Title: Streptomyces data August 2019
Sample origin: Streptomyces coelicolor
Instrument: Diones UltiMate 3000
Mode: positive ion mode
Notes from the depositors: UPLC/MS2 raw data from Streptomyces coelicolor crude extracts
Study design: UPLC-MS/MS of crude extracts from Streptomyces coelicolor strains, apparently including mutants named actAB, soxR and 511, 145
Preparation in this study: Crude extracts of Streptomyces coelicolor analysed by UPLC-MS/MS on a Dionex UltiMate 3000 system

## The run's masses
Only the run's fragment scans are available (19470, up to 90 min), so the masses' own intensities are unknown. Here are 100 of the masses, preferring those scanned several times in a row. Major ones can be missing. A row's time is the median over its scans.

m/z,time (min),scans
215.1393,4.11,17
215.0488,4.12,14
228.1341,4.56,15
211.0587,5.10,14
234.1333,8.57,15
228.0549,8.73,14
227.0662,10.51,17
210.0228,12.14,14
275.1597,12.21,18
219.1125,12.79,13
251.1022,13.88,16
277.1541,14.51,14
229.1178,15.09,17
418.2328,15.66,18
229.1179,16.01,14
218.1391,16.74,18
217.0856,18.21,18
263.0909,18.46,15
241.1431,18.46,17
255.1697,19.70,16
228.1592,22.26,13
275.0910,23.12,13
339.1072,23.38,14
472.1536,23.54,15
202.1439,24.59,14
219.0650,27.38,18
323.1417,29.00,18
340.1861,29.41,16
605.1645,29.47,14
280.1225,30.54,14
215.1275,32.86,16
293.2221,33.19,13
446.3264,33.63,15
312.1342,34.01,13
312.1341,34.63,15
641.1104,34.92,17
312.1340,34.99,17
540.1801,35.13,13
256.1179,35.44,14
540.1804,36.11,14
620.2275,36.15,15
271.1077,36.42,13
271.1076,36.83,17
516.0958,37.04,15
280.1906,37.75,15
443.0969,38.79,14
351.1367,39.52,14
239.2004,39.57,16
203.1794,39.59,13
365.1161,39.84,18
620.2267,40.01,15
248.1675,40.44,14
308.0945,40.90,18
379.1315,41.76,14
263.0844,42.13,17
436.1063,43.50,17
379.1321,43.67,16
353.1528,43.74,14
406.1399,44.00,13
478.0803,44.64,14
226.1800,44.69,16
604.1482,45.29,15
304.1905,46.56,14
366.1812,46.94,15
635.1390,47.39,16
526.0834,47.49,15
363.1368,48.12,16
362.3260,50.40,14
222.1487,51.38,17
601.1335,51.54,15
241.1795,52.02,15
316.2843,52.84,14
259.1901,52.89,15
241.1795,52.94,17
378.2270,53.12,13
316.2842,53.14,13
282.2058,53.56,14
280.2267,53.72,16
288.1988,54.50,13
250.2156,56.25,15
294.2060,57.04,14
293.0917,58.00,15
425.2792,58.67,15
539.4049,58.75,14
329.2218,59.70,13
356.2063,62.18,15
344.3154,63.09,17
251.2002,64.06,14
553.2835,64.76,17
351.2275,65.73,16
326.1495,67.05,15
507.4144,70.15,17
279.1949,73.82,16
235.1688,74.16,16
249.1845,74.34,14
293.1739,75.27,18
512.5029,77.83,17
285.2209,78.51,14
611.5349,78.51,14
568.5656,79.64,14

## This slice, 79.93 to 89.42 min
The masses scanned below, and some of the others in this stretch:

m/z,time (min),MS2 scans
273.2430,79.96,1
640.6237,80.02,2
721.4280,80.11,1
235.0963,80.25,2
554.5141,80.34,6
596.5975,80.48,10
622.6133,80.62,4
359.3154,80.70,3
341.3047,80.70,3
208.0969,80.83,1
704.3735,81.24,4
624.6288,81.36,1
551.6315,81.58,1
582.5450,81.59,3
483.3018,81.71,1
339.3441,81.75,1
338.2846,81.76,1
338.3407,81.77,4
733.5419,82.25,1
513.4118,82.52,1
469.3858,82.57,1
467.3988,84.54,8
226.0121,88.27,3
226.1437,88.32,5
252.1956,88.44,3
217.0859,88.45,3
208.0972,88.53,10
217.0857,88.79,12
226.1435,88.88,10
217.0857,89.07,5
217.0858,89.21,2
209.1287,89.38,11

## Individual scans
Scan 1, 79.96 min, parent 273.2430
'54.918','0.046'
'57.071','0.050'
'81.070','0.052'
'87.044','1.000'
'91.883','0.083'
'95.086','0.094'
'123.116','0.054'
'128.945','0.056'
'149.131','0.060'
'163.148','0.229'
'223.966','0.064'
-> Ion C16H33O3+, likely [M+H]+ of C16H32O3; structure open. Estimated probability 0.72.
Ranked candidates for C16H32O3 [M+H]+:
- 2-dodecoxyethyl acetate, CCCCCCCCCCCCOCCOC(C)=O 37%
- dodecyl 4-hydroxybutanoate, CCCCCCCCCCCCOC(=O)CCCO 8%
- 5-hydroxy-hexadecanoic acid, CCCCCCCCCCCC(O)CCCC(=O)O 4%
- hexyl 3-hexoxy-2-methylpropanoate, CCCCCCOCC(C)C(=O)OCCCCCC 3%
- none of these 48%
Peaks:
- 57.071 = C4H9+
- 81.070 = C6H9+
- 87.044 = C4H7O2+
- 95.086 = C7H11+
- 123.116 = C9H15+
- 149.131 = C11H17+

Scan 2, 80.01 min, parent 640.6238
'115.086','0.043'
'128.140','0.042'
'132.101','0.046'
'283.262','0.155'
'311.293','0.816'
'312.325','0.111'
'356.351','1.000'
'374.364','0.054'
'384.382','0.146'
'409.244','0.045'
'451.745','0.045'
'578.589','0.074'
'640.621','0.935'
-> Ion formula probably C40H82NO4+. Estimated probability 0.60.
Peaks:
- 132.101 = C6H14NO2+
- 283.262 = C18H35O2+
- 311.293 = C20H39O2+
- 312.325 = C20H42NO+
- 356.351 = C22H46NO2+
- 374.364 = C22H48NO3+
- 384.382 = C24H50NO2+
- 578.589 = C38H76NO2+ (loss of C2H6O2)
- 640.621 = C40H82NO4+ (precursor)

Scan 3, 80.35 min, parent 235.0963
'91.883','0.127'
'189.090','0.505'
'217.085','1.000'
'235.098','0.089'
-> Ion C13H15O4+, likely [M+H]+ of C13H14O4; structure open. Estimated probability 0.83.
Ranked candidates for C13H14O4 [M+H]+:
- Clearanol C, C=C1OC(=O)c2c(O)cc(OC)c(C)c2C1C 15%
- none of these 85%
Peaks:
- 189.090 = C12H13O2+ (loss of CH2O2)
- 217.085 = C13H13O3+ (loss of H2O)
- 235.098 = C13H15O4+ (precursor)

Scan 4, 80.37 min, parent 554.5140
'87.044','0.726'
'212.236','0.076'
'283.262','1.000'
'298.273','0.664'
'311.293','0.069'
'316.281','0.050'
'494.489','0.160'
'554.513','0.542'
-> Ion C34H68NO4+, likely [M+H]+ of C34H67NO4; structure open. Estimated probability 0.78. Likely class: Fatty Acyls.
Ranked candidates for C34H67NO4 [M+H]+:
- CCCCCCCCCCCCCCCC(=O)OCCN(CCCCCCCCCCCC)CCOC(C)=O (in silico) 12%
- none of these 88%
Peaks:
- 87.044 = C4H7O2+
- 212.236 = C14H30N+
- 283.262 = C18H35O2+
- 298.273 = C18H36NO2+
- 311.293 = C20H39O2+
- 494.489 = C32H64NO2+ (loss of C2H4O2)
- 554.513 = C34H68NO4+ (precursor)

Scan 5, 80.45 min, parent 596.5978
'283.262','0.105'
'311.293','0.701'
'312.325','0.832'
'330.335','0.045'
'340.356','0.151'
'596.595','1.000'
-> Composition C38H78NO3+; not identified further. Estimated probability 1.00. Likely class: Fatty Acyls.
Peaks:
- 283.262 = C18H35O2+
- 311.293 = C20H39O2+
- 312.325 = C20H42NO+
- 330.335 = C20H44NO2+
- 340.356 = C22H46NO+
- 596.595 = C38H78NO3+ (precursor)

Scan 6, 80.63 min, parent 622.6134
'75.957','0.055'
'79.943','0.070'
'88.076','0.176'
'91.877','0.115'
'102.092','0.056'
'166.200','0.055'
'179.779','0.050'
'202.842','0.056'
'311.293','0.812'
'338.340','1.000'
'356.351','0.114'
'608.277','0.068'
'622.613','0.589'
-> Composition C40H80NO3+; not identified further. Estimated probability 1.00. Likely class: Fatty Acyls.
Peaks:
- 88.076 = C4H10NO+
- 102.092 = C5H12NO+
- 311.293 = C20H39O2+
- 338.340 = C22H44NO+
- 356.351 = C22H46NO2+
- 622.613 = C40H80NO3+ (precursor)

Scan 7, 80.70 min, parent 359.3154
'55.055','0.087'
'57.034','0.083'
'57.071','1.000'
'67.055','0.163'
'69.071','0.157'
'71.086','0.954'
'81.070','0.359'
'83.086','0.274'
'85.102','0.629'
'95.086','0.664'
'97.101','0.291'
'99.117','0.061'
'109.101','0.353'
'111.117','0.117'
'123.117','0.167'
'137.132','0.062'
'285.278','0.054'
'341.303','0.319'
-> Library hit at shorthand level: MG 18:0 | C21H42O4 | [M+H]+. The spectrum gives chain length, not branching or attachment site. Belongs to monoacylglycerol.
Peaks:
- 55.055 = C4H7+
- 57.034 = C3H5O+
- 57.071 = C4H9+
- 67.055 = C5H7+
- 69.071 = C5H9+
- 71.086 = C5H11+
- 81.070 = C6H9+
- 83.086 = C6H11+
- 85.102 = C6H13+
- 95.086 = C7H11+
- 97.101 = C7H13+
- 99.117 = C7H15+
- 109.101 = C8H13+
- 111.117 = C8H15+
- 123.117 = C9H15+
- 137.132 = C10H17+
- 285.278 = C18H37O2+ (loss of C3H6O2)
- 341.303 = C21H41O3+ (loss of H2O)

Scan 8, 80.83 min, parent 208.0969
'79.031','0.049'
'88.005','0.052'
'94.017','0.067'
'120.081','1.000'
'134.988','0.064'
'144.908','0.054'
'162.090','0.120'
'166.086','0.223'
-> [M+H]+ of C11H13NO3; probably N-acetylphenylalanine, CC(=O)NC(Cc1ccccc1)C(=O)O or a near isomer. Estimated probability 0.73. Likely class: Carboxylic acids and derivatives.
Ranked candidates for C11H13NO3 [M+H]+:
- N-acetylphenylalanine, CC(=O)NC(Cc1ccccc1)C(=O)O 45%
- none of these 55%
Peaks:
- 120.081 = C8H10N+ (loss of C3H4O3)
- 162.090 = C10H12NO+ (loss of CH2O2)
- 166.086 = C9H12NO2+ (loss of C2H2O)

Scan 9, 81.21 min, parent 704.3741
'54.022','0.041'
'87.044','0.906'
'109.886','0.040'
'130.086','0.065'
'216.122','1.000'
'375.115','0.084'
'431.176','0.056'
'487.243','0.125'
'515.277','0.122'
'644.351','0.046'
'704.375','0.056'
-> By mass alone: 130.086 C6H12NO2+, 87.044 C4H7O2+. No formula scored well. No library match.

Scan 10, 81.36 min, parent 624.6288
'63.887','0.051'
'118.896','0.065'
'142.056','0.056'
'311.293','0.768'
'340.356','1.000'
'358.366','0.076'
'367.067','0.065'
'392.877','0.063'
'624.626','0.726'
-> Ion C40H82NO3+, likely [M+H]+ of C40H81NO3; structure open. Estimated probability 0.95.
Peaks:
- 311.293 = C20H39O2+
- 340.356 = C22H46NO+
- 358.366 = C22H48NO2+
- 624.626 = C40H82NO3+ (precursor)

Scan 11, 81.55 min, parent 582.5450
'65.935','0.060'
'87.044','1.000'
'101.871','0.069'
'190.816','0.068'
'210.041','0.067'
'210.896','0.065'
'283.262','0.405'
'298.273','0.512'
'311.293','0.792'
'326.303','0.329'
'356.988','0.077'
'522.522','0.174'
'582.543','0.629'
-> Ion formula probably C36H72NO4+. Estimated probability 0.85. Likely class: Fatty Acyls.
Peaks:
- 87.044 = C4H7O2+
- 283.262 = C18H35O2+
- 298.273 = C18H36NO2+
- 311.293 = C20H39O2+
- 326.303 = C20H40NO2+
- 522.522 = C34H68NO2+ (loss of C2H4O2)
- 582.543 = C36H72NO4+ (precursor)

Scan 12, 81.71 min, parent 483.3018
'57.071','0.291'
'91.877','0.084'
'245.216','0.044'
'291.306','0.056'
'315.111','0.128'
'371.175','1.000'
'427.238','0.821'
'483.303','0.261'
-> Ion C30H44O3P+, likely [M+H]+ of C30H43O3P; structure open. Estimated probability 0.82. Likely class: Benzene and substituted derivatives.
Ranked candidates for C30H43O3P [M+H]+:
- CC(C)(C)c1cc2c(c(C(C)(C)C)c1)OP(C=O)Oc1c(cc(C(C)(C)C)cc1C(C)(C)C)C2 21%
- none of these 79%
Peaks:
- 57.071 = C4H9+
- 371.175 = C22H28O3P+
- 427.238 = C26H36O3P+ (loss of C4H8)
- 483.303 = C30H44O3P+ (precursor)

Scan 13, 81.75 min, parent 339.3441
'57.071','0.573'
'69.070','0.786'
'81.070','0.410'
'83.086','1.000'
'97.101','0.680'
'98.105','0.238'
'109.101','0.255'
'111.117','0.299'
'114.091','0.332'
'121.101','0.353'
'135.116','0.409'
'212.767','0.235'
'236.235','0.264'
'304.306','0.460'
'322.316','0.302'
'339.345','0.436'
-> A weak lead: FA 22:1 amide, C22H43NO, [M+H]+. The selected precursor is its M+1 isotope peak. Estimated probability 0.86.

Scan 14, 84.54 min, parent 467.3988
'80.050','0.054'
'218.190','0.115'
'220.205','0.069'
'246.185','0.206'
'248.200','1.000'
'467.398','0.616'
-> Tentative formulas, best first: C31H51N2O+, score 0.87. Top candidate: [M+H]+ of C31H50N2O. Assuming C31H51N2O+: fragments: 248.200 C16H26NO+, 246.185 C16H24NO+, 220.205 C15H26N+, 218.190 C15H24N+, 80.050 C5H6N+. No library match.

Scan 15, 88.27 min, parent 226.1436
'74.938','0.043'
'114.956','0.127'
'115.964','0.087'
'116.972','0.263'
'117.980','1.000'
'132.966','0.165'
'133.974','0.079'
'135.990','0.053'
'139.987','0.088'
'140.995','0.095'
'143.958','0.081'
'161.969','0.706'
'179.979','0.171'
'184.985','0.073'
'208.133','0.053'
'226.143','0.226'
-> Reads as inorganic or metal-containing ion. Estimated probability 0.80.

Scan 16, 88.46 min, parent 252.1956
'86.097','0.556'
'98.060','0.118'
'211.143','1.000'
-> Composition C15H26NO2+; not identified further. Much of the strong signal is not assigned to this ion.

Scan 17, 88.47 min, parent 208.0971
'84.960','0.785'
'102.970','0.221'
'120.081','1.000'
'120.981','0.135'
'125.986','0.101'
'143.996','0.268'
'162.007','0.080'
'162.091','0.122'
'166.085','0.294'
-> Tentatively N-acetylphenylalanine, CC(=O)NC(Cc1ccccc1)C(=O)O (C11H13NO3, [M+H]+).

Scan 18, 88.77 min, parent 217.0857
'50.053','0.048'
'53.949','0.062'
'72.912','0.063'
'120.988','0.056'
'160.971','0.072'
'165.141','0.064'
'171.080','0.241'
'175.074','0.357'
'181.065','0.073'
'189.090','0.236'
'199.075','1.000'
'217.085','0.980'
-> Ion C13H13O3+, likely [M+H]+ of C13H12O3; structure open. Estimated probability 0.86.
Ranked candidates for C13H12O3 [M+H]+:
- Nepodin, CC(=O)c1c(C)cc2cccc(O)c2c1O 24%
- Euparin, C=C(C)c1cc2cc(C(C)=O)c(O)cc2o1 8%
- none of these 68%
Peaks:
- 171.080 = C12H11O+ (loss of CH2O2)
- 175.074 = C11H11O2+ (loss of C2H2O)
- 181.065 = C13H9O+ (loss of 2 H2O)
- 189.090 = C12H13O2+ (loss of CO)
- 199.075 = C13H11O2+ (loss of H2O)
- 217.085 = C13H13O3+ (precursor)

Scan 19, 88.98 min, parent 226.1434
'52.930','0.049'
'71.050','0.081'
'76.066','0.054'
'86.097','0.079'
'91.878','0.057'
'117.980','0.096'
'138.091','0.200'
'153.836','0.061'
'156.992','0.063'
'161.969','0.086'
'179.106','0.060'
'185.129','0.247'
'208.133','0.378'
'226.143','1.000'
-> Ion C12H20NO3+, likely [M+H]+ of C12H19NO3; structure open. Estimated probability 0.76.
Peaks:
- 71.050 = C4H7O+
- 86.097 = C5H12N+
- 138.091 = C8H12NO+ (loss of C4H8O2)
- 179.106 = C11H15O2+ (loss of CH5NO)
- 208.133 = C12H18NO2+ (loss of H2O)
- 226.143 = C12H20NO3+ (precursor)

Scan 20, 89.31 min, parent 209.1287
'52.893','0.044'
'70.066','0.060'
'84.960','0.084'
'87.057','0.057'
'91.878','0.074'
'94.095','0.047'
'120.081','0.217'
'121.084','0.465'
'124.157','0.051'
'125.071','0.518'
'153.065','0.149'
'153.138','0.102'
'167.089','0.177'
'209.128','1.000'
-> Ion formula probably C11H17N2O2+. Estimated probability 0.63.
Peaks:
- 70.066 = C4H8N+
- 120.081 = C8H10N+ (loss of C3H7NO2)
- 125.071 = C6H9N2O+ (loss of C5H8O)
- 153.065 = C7H9N2O2+ (loss of C4H8)
- 153.138 = C9H17N2+ (loss of C2O2)
- 209.128 = C11H17N2O2+ (precursor)

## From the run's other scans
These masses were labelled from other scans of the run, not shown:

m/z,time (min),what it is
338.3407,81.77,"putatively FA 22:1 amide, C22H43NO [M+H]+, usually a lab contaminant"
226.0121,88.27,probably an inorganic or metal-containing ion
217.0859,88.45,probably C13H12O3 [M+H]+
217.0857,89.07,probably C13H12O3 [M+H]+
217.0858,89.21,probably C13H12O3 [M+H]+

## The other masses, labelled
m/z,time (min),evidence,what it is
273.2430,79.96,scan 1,probably C16H32O3 [M+H]+
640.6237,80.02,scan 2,tentatively C40H82NO4+
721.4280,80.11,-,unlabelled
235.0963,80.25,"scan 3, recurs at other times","probably C13H14O4 [M+H]+ (perhaps background, or a peak's tail)"
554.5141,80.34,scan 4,probably C34H67NO4 [M+H]+
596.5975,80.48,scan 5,C38H78NO3+
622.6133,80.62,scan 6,C40H80NO3+
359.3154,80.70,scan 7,"putatively MG 18:0, C21H42O4 [M+H]+"
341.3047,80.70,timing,probably [M+H-H2O]+ of the molecule that gives 359.3154 (putatively MG 18:0)
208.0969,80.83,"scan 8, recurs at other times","likely N-acetylphenylalanine or an isomer, C11H13NO3 [M+H]+ (perhaps background, or a peak's tail)"
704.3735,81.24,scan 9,unlabelled
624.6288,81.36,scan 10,probably C40H81NO3 [M+H]+
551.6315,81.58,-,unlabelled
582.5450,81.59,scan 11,tentatively C36H72NO4+
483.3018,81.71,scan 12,probably C30H43O3P [M+H]+
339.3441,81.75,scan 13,perhaps an isotope peak of C22H44NO+
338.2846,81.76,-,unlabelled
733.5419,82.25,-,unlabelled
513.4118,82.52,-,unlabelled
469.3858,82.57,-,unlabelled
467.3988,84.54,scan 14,unlabelled
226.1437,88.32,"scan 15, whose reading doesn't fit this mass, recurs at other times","unlabelled (perhaps background, or a peak's tail)"
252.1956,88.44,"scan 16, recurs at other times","probably C15H26NO2+ (the spectrum may be mixed) (perhaps background, or a peak's tail)"
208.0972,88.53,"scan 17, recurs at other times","tentatively N-acetylphenylalanine, C11H13NO3 [M+H]+ (perhaps background, or a peak's tail)"
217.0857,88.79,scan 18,probably C13H12O3 [M+H]+
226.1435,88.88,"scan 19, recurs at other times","probably C12H19NO3 [M+H]+ (perhaps background, or a peak's tail)"
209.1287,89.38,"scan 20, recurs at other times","tentatively C11H17N2O2+ (perhaps background, or a peak's tail)"

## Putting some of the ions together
- At 80.70 min, 2 masses probably come from one molecule, putatively MG 18:0 (C21H42O4): 359.3154 [M+H]+ and 341.3047 [M+H-H2O]+.